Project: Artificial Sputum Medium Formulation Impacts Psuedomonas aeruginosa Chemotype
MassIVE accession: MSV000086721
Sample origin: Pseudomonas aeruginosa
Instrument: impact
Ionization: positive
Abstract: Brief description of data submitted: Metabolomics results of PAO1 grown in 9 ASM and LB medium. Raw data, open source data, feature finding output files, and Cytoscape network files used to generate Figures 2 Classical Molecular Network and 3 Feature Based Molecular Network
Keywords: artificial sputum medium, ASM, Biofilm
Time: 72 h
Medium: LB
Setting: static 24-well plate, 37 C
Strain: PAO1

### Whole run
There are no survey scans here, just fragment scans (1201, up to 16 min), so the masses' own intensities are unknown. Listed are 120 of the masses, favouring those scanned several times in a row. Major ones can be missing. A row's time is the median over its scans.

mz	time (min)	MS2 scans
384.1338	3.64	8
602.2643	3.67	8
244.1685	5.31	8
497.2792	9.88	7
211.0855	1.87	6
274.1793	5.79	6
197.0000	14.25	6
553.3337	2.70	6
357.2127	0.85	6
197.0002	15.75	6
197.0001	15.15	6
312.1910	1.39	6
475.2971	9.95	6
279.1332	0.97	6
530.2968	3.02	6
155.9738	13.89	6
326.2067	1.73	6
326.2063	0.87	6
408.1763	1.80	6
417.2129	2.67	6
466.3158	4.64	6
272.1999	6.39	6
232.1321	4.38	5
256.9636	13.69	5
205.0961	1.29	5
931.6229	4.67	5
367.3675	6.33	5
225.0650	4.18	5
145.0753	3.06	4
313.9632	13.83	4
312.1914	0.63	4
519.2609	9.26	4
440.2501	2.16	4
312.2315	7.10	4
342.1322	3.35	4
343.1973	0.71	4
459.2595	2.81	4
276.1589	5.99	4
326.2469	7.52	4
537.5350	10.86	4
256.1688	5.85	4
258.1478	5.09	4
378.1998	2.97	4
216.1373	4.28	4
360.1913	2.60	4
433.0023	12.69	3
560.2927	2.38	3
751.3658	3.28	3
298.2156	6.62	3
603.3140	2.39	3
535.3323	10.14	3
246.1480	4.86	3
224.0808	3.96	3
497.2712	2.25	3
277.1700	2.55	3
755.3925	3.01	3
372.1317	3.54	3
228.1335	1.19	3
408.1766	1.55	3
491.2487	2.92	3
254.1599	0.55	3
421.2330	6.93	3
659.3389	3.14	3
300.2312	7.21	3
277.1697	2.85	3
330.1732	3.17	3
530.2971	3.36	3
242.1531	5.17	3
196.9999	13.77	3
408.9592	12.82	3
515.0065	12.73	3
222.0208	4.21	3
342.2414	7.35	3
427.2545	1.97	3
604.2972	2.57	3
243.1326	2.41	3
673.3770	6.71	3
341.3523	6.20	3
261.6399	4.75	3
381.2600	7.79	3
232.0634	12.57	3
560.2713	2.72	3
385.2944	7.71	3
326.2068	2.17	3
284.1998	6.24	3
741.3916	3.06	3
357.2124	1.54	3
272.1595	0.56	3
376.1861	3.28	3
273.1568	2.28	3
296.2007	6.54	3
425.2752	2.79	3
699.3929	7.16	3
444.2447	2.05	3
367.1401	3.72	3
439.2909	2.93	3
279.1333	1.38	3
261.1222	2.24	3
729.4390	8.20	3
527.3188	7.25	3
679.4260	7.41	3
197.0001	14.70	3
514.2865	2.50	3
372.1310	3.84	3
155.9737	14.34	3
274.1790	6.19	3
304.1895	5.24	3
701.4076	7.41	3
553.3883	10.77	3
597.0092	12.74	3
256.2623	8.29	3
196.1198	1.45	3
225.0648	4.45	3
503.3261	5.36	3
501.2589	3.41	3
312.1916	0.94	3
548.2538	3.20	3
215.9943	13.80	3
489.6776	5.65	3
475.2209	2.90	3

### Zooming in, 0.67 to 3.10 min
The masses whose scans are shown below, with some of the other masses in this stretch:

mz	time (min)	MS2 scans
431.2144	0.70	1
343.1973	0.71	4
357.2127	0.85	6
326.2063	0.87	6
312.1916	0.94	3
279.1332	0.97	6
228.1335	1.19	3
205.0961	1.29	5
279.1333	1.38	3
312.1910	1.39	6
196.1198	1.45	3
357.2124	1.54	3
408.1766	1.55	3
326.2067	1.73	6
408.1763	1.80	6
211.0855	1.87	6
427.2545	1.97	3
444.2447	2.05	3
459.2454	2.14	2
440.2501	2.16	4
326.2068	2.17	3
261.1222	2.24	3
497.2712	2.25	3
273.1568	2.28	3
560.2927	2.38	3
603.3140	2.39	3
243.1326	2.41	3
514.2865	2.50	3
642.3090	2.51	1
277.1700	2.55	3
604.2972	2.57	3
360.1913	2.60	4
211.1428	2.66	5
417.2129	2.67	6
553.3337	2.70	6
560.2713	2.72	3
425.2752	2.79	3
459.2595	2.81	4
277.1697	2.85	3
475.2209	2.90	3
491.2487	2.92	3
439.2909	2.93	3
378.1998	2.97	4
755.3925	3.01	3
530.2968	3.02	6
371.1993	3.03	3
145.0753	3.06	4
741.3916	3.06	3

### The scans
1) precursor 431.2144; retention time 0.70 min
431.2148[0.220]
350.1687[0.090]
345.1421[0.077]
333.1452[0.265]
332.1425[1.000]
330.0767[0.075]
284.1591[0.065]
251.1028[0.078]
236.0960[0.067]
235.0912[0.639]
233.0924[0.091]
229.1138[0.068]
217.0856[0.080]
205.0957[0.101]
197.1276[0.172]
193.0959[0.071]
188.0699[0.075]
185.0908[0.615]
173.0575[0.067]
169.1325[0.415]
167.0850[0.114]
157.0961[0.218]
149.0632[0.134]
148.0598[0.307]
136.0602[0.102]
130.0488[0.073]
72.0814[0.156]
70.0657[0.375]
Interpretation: C18H31N4O8+; most likely C18H30N4O8 as [M+H]+. No structure assigned. Estimated probability 0.91.
Structure candidates for C18H30N4O8 [M+H]+, most likely first:
CC(C)C(N)C(=O)N1CCCC1C(=O)NC(CO)C(=O)NC(CCC(=O)O)C(=O)O (in silico): 21%
not listed: 79%
Assigned peaks:
70.0657 C4H8N+
72.0814 C4H10N+
130.0488 C5H8NO3+
136.0602 C4H10NO4+
148.0598 C5H10NO4+
157.0961 C7H13N2O2+
167.0850 C13H11+
169.1325 C9H17N2O+
185.0908 C8H13N2O3+
188.0699 C11H10NO2+
193.0959 C10H13N2O2+
197.1276 C10H17N2O2+
205.0957 C11H13N2O2+
217.0856 C13H13O3+
229.1138 C5H17N4O6+
233.0924 C12H13N2O3+
235.0912 C8H15N2O6+
251.1028 C12H15N2O4+
284.1591 C13H22N3O4+
332.1425 C13H22N3O7+ loss of C5H9NO
350.1687 C17H24N3O5+
431.2148 C18H31N4O8+ precursor

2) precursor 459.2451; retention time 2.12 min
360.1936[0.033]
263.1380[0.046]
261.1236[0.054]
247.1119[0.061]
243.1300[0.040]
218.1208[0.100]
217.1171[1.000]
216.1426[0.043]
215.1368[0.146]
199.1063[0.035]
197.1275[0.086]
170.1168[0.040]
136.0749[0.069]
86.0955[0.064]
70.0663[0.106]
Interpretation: C20H35N4O8+; most likely C20H34N4O8 as [M+H]+. No structure assigned. Estimated probability 0.94. Likely class: Polypeptides.
Structure candidates for C20H34N4O8 [M+H]+, most likely first:
CCC(C)C(NC(=O)C(N)CCC(=O)O)C(=O)N1CCCC1C(=O)NC(C(=O)O)C(C)O (in silico): 9%
CC(C)CC(NC(=O)C(N)CCC(=O)O)C(=O)N1CCCC1C(=O)NC(C(=O)O)C(C)O (in silico): 6%
not listed: 85%
Assigned peaks:
86.0955 C5H12N+
136.0749 C8H10NO+
170.1168 C9H16NO2+
197.1275 C10H17N2O2+
217.1171 C9H17N2O4+
247.1119 C18H15O+
263.1380 C14H19N2O3+

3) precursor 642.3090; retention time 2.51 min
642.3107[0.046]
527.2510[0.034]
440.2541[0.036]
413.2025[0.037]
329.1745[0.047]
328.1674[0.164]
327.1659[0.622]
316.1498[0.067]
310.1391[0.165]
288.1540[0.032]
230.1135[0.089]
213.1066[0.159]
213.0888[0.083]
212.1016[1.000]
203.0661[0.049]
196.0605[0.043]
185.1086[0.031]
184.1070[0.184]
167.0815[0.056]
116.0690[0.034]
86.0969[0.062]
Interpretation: C27H44N7O11+; most likely C27H43N7O11 as [M+H]+. No structure assigned. Estimated probability 0.96.
Assigned peaks:
86.0969 C5H12N+
167.0815 C8H11N2O2+
184.1070 C8H14N3O2+
212.1016 C9H14N3O3+
327.1659 C14H23N4O5+
642.3107 C27H44N7O11+ precursor

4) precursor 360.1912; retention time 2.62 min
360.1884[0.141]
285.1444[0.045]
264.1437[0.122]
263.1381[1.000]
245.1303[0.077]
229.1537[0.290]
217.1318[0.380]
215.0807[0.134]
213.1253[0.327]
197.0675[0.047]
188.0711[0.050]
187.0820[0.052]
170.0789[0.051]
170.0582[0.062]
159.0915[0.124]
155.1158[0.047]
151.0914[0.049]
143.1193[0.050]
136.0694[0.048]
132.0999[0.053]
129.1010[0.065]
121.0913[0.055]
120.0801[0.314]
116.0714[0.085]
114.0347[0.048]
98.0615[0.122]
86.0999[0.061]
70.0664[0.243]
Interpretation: [M+H]+ of C19H25N3O4; a weak lead is Pro-Pro-Phe, O=C(O)C(Cc1ccccc1)NC(=O)C1CCCN1C(=O)C1CCCN1 or something close to it. Estimated probability 0.52.
Structure candidates for C19H25N3O4 [M+H]+, most likely first:
Pro-Pro-Phe, O=C(O)C(Cc1ccccc1)NC(=O)C1CCCN1C(=O)C1CCCN1: 44%
not listed: 56%
Assigned peaks:
120.0801 C8H10N+
129.1010 C6H13N2O+
159.0915 C10H11N2+
213.1253 C13H15N3+•
215.0807 C12H11N2O2+
217.1318 C13H17N2O+
229.1537 C11H21N2O3+
263.1381 C14H19N2O3+ loss of C5H7NO
360.1884 C19H26N3O4+ precursor

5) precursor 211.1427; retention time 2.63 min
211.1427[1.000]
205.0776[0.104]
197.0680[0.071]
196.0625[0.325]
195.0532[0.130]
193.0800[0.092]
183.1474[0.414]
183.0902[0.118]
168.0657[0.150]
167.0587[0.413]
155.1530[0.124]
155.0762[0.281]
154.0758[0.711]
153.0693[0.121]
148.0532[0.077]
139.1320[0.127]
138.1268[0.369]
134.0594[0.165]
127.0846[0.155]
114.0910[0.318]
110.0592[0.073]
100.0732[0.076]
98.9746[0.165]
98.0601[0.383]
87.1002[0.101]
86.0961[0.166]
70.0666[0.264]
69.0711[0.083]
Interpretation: Composition C11H19N2O2+; not identified further.

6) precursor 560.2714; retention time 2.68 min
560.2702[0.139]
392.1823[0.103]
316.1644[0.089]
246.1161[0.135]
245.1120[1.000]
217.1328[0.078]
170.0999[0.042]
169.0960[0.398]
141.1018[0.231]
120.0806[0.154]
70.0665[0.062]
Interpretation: Likely CC(N)C(=O)N1CCCC1C(=O)NC(Cc1ccccc1)C(=O)N1CCCC1C(=O)NC(CCC(=O)O)C(=O)O or a close isomer (C27H37N5O8, [M+H]+). Estimated probability 0.78. Likely class: Polypeptides.
Assigned peaks:
120.0806 C8H10N+
141.1018 C7H13N2O+
169.0960 C8H13N2O2+
217.1328 C13H17N2O+
245.1120 C10H17N2O5+
316.1644 C17H22N3O3+
560.2702 C27H38N5O8+ precursor

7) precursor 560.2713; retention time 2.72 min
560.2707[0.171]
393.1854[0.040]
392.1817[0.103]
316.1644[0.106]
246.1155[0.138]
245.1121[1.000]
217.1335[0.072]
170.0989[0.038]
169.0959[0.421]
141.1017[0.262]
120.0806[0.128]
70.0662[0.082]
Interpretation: Likely CC(N)C(=O)N1CCCC1C(=O)NC(Cc1ccccc1)C(=O)N1CCCC1C(=O)NC(CCC(=O)O)C(=O)O or a close isomer (C27H37N5O8, [M+H]+). Estimated probability 0.78.
Assigned peaks:
120.0806 C8H10N+
141.1017 C7H13N2O+
169.0959 C8H13N2O2+
217.1335 C13H17N2O+
245.1121 C10H17N2O5+
316.1644 C17H22N3O3+
560.2707 C27H38N5O8+ precursor

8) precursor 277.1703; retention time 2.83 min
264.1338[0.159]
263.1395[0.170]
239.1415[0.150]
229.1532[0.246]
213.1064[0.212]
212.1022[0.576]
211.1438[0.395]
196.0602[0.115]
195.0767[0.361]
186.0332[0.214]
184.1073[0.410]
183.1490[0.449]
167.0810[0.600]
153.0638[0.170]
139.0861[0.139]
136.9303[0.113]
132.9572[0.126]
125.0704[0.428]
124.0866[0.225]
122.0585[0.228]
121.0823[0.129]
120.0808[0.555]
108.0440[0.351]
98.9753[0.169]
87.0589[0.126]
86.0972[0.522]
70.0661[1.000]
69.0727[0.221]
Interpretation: By mass alone: 120.0808 C8H10N+. Possible markers: 120.0808 (phenylalanine immonium).

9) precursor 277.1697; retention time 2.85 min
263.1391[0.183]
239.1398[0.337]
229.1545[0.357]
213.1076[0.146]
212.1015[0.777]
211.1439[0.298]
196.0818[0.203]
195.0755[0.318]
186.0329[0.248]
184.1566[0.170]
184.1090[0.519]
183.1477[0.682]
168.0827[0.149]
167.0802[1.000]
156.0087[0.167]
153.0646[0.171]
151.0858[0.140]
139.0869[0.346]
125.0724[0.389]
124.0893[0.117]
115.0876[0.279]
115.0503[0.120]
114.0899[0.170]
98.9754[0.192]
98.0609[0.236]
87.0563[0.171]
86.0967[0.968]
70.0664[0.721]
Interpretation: By mass alone: 86.0967 C5H12N+. Possible markers: 86.0967 (leucine or isoleucine immonium).

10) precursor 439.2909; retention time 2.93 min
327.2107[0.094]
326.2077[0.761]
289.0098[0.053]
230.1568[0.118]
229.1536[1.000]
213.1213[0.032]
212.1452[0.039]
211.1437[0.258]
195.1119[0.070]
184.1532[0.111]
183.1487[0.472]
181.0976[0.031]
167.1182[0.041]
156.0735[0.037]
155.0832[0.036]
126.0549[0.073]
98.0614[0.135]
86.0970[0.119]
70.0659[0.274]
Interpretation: C22H39N4O5+; most likely C22H38N4O5 as [M+H]+. No structure assigned. A better scan would help confirm this. Estimated probability 0.86.
Assigned peaks:
70.0659 C4H8N+
86.0970 C5H12N+
126.0549 C6H8NO2+
167.1182 C9H15N2O+
183.1487 C10H19N2O+
195.1119 C10H15N2O2+
211.1437 C11H19N2O2+
229.1536 C11H21N2O3+

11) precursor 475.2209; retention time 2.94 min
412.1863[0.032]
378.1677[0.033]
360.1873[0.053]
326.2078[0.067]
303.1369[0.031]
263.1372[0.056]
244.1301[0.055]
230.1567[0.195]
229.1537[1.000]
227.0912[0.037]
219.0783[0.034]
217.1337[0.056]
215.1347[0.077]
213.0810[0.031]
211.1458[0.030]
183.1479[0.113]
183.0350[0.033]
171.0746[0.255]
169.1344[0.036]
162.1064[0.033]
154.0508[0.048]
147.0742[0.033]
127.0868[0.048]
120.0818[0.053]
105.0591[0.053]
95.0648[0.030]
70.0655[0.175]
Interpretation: C20H35N4O7S+; most likely C20H34N4O7S as [M+H]+. No structure assigned. A better scan would help confirm this. Estimated probability 0.91.
Structure candidates for C20H34N4O7S [M+H]+, most likely first:
CCC(C)C(NC(=O)C1CCCN1C(=O)C(CCSC)NC(=O)C(N)CC(=O)O)C(=O)O (in silico): 8%
CSCCC(NC(=O)C(N)CC(=O)O)C(=O)N1CCCC1C(=O)NC(CC(C)C)C(=O)O (in silico): 3%
not listed: 89%
Assigned peaks:
70.0655 C4H8N+
127.0868 C6H11N2O+
183.1479 C10H19N2O+
217.1337 C13H17N2O+
229.1537 C11H21N2O3+
263.1372 C14H19N2O3+

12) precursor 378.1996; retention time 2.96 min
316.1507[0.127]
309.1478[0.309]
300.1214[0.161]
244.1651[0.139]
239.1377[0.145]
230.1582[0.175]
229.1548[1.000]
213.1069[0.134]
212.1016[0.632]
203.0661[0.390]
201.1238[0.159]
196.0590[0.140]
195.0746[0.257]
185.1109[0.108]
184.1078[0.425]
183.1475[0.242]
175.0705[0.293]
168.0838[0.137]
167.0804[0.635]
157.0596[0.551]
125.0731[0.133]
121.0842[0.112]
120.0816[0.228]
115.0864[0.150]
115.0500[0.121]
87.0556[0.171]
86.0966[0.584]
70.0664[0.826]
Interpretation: Reads as magnesium adduct ion (MgC18H30N2O5+). Estimated probability 0.60.

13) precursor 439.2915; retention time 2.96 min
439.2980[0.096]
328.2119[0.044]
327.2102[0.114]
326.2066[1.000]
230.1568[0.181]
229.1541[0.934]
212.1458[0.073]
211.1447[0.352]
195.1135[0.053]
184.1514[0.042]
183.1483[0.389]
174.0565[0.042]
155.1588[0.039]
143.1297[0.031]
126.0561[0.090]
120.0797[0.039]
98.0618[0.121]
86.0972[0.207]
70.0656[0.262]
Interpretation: C22H39N4O5+; most likely C22H38N4O5 as [M+H]+. No structure assigned. Estimated probability 0.88. Likely class: Polypeptides. A better scan would help confirm this.
Assigned peaks:
70.0656 C4H8N+
183.1483 C10H19N2O+
229.1541 C11H21N2O3+
326.2066 C16H28N3O4+

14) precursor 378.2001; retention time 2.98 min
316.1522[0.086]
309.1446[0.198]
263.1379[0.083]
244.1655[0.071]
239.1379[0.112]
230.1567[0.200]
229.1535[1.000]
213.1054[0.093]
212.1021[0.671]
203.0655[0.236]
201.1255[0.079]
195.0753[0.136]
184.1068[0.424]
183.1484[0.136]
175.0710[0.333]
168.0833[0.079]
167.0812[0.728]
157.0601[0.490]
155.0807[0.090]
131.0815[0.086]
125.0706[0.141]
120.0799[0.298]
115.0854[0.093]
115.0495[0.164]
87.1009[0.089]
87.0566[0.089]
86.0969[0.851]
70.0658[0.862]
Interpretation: Reads as magnesium adduct ion (MgC18H30N2O5+). Estimated probability 0.60.

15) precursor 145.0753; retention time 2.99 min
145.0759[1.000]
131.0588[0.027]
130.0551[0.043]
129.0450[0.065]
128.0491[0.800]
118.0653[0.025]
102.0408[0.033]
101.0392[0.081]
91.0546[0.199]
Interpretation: C9H9N2+; most likely C9H8N2 as [M+H]+. No structure assigned. A better scan would help confirm this. Estimated probability 0.92.
Structure candidates for C9H8N2 [M+H]+, most likely first:
2-aminoquinoline, Nc1ccc2ccccc2n1: 22%
4-Aminoquinoline, Nc1ccnc2ccccc12: 14%
8-Aminoquinoline, Nc1cccc2cccnc12: 7%
isoquinolin-1-amine, Nc1nccc2ccccc12: 3%
not listed: 54%
Assigned peaks:
91.0546 C7H7+ loss of C2H2N2
101.0392 C8H5+ loss of CH4N2
128.0491 C9H6N+ loss of NH3
129.0450 C8H5N2+ loss of CH4
145.0759 C9H9N2+ precursor

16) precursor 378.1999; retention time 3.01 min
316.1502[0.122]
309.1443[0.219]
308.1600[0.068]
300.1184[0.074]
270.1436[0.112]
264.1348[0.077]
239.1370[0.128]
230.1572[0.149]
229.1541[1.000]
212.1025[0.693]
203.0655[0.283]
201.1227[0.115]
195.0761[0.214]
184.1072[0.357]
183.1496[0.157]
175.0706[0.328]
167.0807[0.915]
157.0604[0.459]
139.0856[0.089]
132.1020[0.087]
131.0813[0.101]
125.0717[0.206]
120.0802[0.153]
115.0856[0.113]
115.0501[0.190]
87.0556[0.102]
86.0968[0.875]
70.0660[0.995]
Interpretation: Reads as magnesium adduct ion (MgC18H30N2O5+). Estimated probability 0.60.

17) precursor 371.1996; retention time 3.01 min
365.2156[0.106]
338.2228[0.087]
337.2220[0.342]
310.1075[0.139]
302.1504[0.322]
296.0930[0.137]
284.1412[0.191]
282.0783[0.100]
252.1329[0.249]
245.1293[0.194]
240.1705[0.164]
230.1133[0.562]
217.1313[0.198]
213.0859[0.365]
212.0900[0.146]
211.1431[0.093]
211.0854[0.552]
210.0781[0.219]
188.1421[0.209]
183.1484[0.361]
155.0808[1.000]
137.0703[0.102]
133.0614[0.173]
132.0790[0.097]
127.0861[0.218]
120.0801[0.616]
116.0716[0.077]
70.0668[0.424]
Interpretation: By mass alone: 127.0861 C6H11N2O+, 120.0801 C8H10N+. Possible markers: 120.0801 (phenylalanine immonium).

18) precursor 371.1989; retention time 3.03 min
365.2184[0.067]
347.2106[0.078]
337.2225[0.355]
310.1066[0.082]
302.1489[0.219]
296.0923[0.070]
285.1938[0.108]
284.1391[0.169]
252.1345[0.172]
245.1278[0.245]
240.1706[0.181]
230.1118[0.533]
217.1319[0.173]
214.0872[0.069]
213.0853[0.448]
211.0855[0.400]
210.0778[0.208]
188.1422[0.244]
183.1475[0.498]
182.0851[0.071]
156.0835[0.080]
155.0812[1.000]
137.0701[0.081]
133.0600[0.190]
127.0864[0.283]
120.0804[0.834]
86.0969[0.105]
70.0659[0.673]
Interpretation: By mass alone: 155.0812 C7H11N2O2+, 127.0864 C6H11N2O+, 120.0804 C8H10N+. Possible markers: 120.0804 (phenylalanine immonium).

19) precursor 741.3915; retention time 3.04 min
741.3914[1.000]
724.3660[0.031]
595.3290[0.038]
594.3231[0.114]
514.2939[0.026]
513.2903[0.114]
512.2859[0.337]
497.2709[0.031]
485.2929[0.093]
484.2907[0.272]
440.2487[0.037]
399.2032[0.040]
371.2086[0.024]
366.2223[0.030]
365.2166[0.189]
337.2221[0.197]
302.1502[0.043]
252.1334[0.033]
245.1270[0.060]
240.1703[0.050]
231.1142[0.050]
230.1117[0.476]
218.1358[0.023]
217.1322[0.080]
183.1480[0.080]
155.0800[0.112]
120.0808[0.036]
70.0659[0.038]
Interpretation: [M+H]+ of C36H52N8O9; a weak lead is CCC(C)C(NC(=O)C1CCCN1C(=O)CNC(=O)C1CCCN1C(=O)C(N)Cc1ccccc1)C(=O)N1CCCC1C(=O)NC(CC(N)=O)C(=O)O or something close to it. Estimated probability 0.55.
Assigned peaks:
120.0808 C8H10N+
183.1480 C10H19N2O+
217.1322 C13H17N2O+
240.1703 C12H22N3O2+
245.1270 C14H17N2O2+
252.1334 C12H18N3O3+
440.2487 C20H34N5O6+
594.3231 C27H44N7O8+
724.3660 C36H50N7O9+ loss of NH3
741.3914 C36H53N8O9+ precursor

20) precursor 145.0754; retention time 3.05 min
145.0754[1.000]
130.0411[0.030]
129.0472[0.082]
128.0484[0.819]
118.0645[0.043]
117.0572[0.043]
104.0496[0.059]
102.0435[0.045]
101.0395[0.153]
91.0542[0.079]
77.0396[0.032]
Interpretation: C9H9N2+; most likely C9H8N2 as [M+H]+. No structure assigned. A better scan would help confirm this. Estimated probability 0.92.
Structure candidates for C9H8N2 [M+H]+, most likely first:
2-aminoquinoline, Nc1ccc2ccccc2n1: 12%
isoquinolin-1-amine, Nc1nccc2ccccc12: 5%
not listed: 83%
Assigned peaks:
91.0542 C7H7+ loss of C2H2N2
104.0496 C7H6N+ loss of C2H3N
118.0645 C8H8N+ loss of HCN
128.0484 C9H6N+ loss of NH3
145.0754 C9H9N2+ precursor

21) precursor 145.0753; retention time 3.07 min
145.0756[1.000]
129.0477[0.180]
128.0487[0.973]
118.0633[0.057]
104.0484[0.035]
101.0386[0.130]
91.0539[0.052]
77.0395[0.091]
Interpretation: Tentatively 4-Aminoquinoline, Nc1ccnc2ccccc12 (C9H8N2, [M+H]+). Estimated probability 0.59.
Structure candidates for C9H8N2 [M+H]+, most likely first:
4-Aminoquinoline, Nc1ccnc2ccccc12: 59%
2-aminoquinoline, Nc1ccc2ccccc2n1: 15%
not listed: 26%
Assigned peaks:
91.0539 C7H7+ loss of C2H2N2
101.0386 C8H5+ loss of CH4N2
128.0487 C9H6N+ loss of NH3
145.0756 C9H9N2+ precursor

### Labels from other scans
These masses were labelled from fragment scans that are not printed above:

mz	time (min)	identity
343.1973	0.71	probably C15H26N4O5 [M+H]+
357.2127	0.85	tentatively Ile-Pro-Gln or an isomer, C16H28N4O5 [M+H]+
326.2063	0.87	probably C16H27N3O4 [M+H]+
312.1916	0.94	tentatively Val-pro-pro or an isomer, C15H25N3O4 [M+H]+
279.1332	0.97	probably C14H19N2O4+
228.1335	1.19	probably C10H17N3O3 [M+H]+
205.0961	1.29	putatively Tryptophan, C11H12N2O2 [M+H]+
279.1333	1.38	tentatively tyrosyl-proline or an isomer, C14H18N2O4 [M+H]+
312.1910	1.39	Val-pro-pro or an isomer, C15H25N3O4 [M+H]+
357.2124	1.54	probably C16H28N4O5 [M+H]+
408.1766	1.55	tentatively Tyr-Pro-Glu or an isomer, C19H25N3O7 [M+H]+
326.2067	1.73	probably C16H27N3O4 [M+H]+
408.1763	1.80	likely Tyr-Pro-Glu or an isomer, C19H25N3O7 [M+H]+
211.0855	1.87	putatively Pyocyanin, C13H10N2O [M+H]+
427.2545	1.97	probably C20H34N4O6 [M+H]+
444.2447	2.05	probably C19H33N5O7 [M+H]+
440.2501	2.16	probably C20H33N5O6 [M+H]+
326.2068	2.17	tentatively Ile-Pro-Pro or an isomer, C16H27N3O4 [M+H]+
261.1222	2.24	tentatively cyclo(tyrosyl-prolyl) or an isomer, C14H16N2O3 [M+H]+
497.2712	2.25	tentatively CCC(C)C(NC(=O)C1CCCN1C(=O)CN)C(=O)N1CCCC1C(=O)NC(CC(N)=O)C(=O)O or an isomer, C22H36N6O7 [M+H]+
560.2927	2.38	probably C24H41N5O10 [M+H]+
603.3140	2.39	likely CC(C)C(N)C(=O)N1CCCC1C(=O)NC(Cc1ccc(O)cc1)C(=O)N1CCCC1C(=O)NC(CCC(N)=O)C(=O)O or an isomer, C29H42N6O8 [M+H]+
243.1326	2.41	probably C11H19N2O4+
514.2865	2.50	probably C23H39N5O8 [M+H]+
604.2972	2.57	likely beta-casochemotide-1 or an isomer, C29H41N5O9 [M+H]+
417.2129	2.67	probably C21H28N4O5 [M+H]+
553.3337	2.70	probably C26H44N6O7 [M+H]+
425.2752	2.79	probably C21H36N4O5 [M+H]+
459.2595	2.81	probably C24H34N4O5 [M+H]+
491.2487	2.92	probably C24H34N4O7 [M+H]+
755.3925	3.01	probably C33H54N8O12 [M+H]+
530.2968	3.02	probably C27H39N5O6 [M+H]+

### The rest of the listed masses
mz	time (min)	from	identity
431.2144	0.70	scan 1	probably C18H30N4O8 [M+H]+
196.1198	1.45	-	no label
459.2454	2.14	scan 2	probably C20H34N4O8 [M+H]+
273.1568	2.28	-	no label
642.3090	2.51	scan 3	probably C27H43N7O11 [M+H]+
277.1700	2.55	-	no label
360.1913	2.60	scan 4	tentatively Pro-Pro-Phe or an isomer, C19H25N3O4 [M+H]+
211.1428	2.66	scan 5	probably C11H19N2O2+
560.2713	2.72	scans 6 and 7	likely CC(N)C(=O)N1CCCC1C(=O)NC(Cc1ccccc1)C(=O)N1CCCC1C(=O)NC(CCC(=O)O)C(=O)O or an isomer, C27H37N5O8 [M+H]+
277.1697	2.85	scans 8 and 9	no label
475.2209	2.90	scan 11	probably C20H34N4O7S [M+H]+
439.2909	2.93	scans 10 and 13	probably C22H38N4O5 [M+H]+
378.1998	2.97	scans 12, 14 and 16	probably a magnesium adduct ion
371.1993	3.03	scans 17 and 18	no label
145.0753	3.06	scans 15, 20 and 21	tentatively 4-Aminoquinoline, C9H8N2 [M+H]+
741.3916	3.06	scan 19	tentatively CCC(C)C(NC(=O)C1CCCN1C(=O)CNC(=O)C1CCCN1C(=O)C(N)Cc1ccccc1)C(=O)N1CCCC1C(=O)NC(CC(N)=O)C(=O)O or an isomer, C36H52N8O9 [M+H]+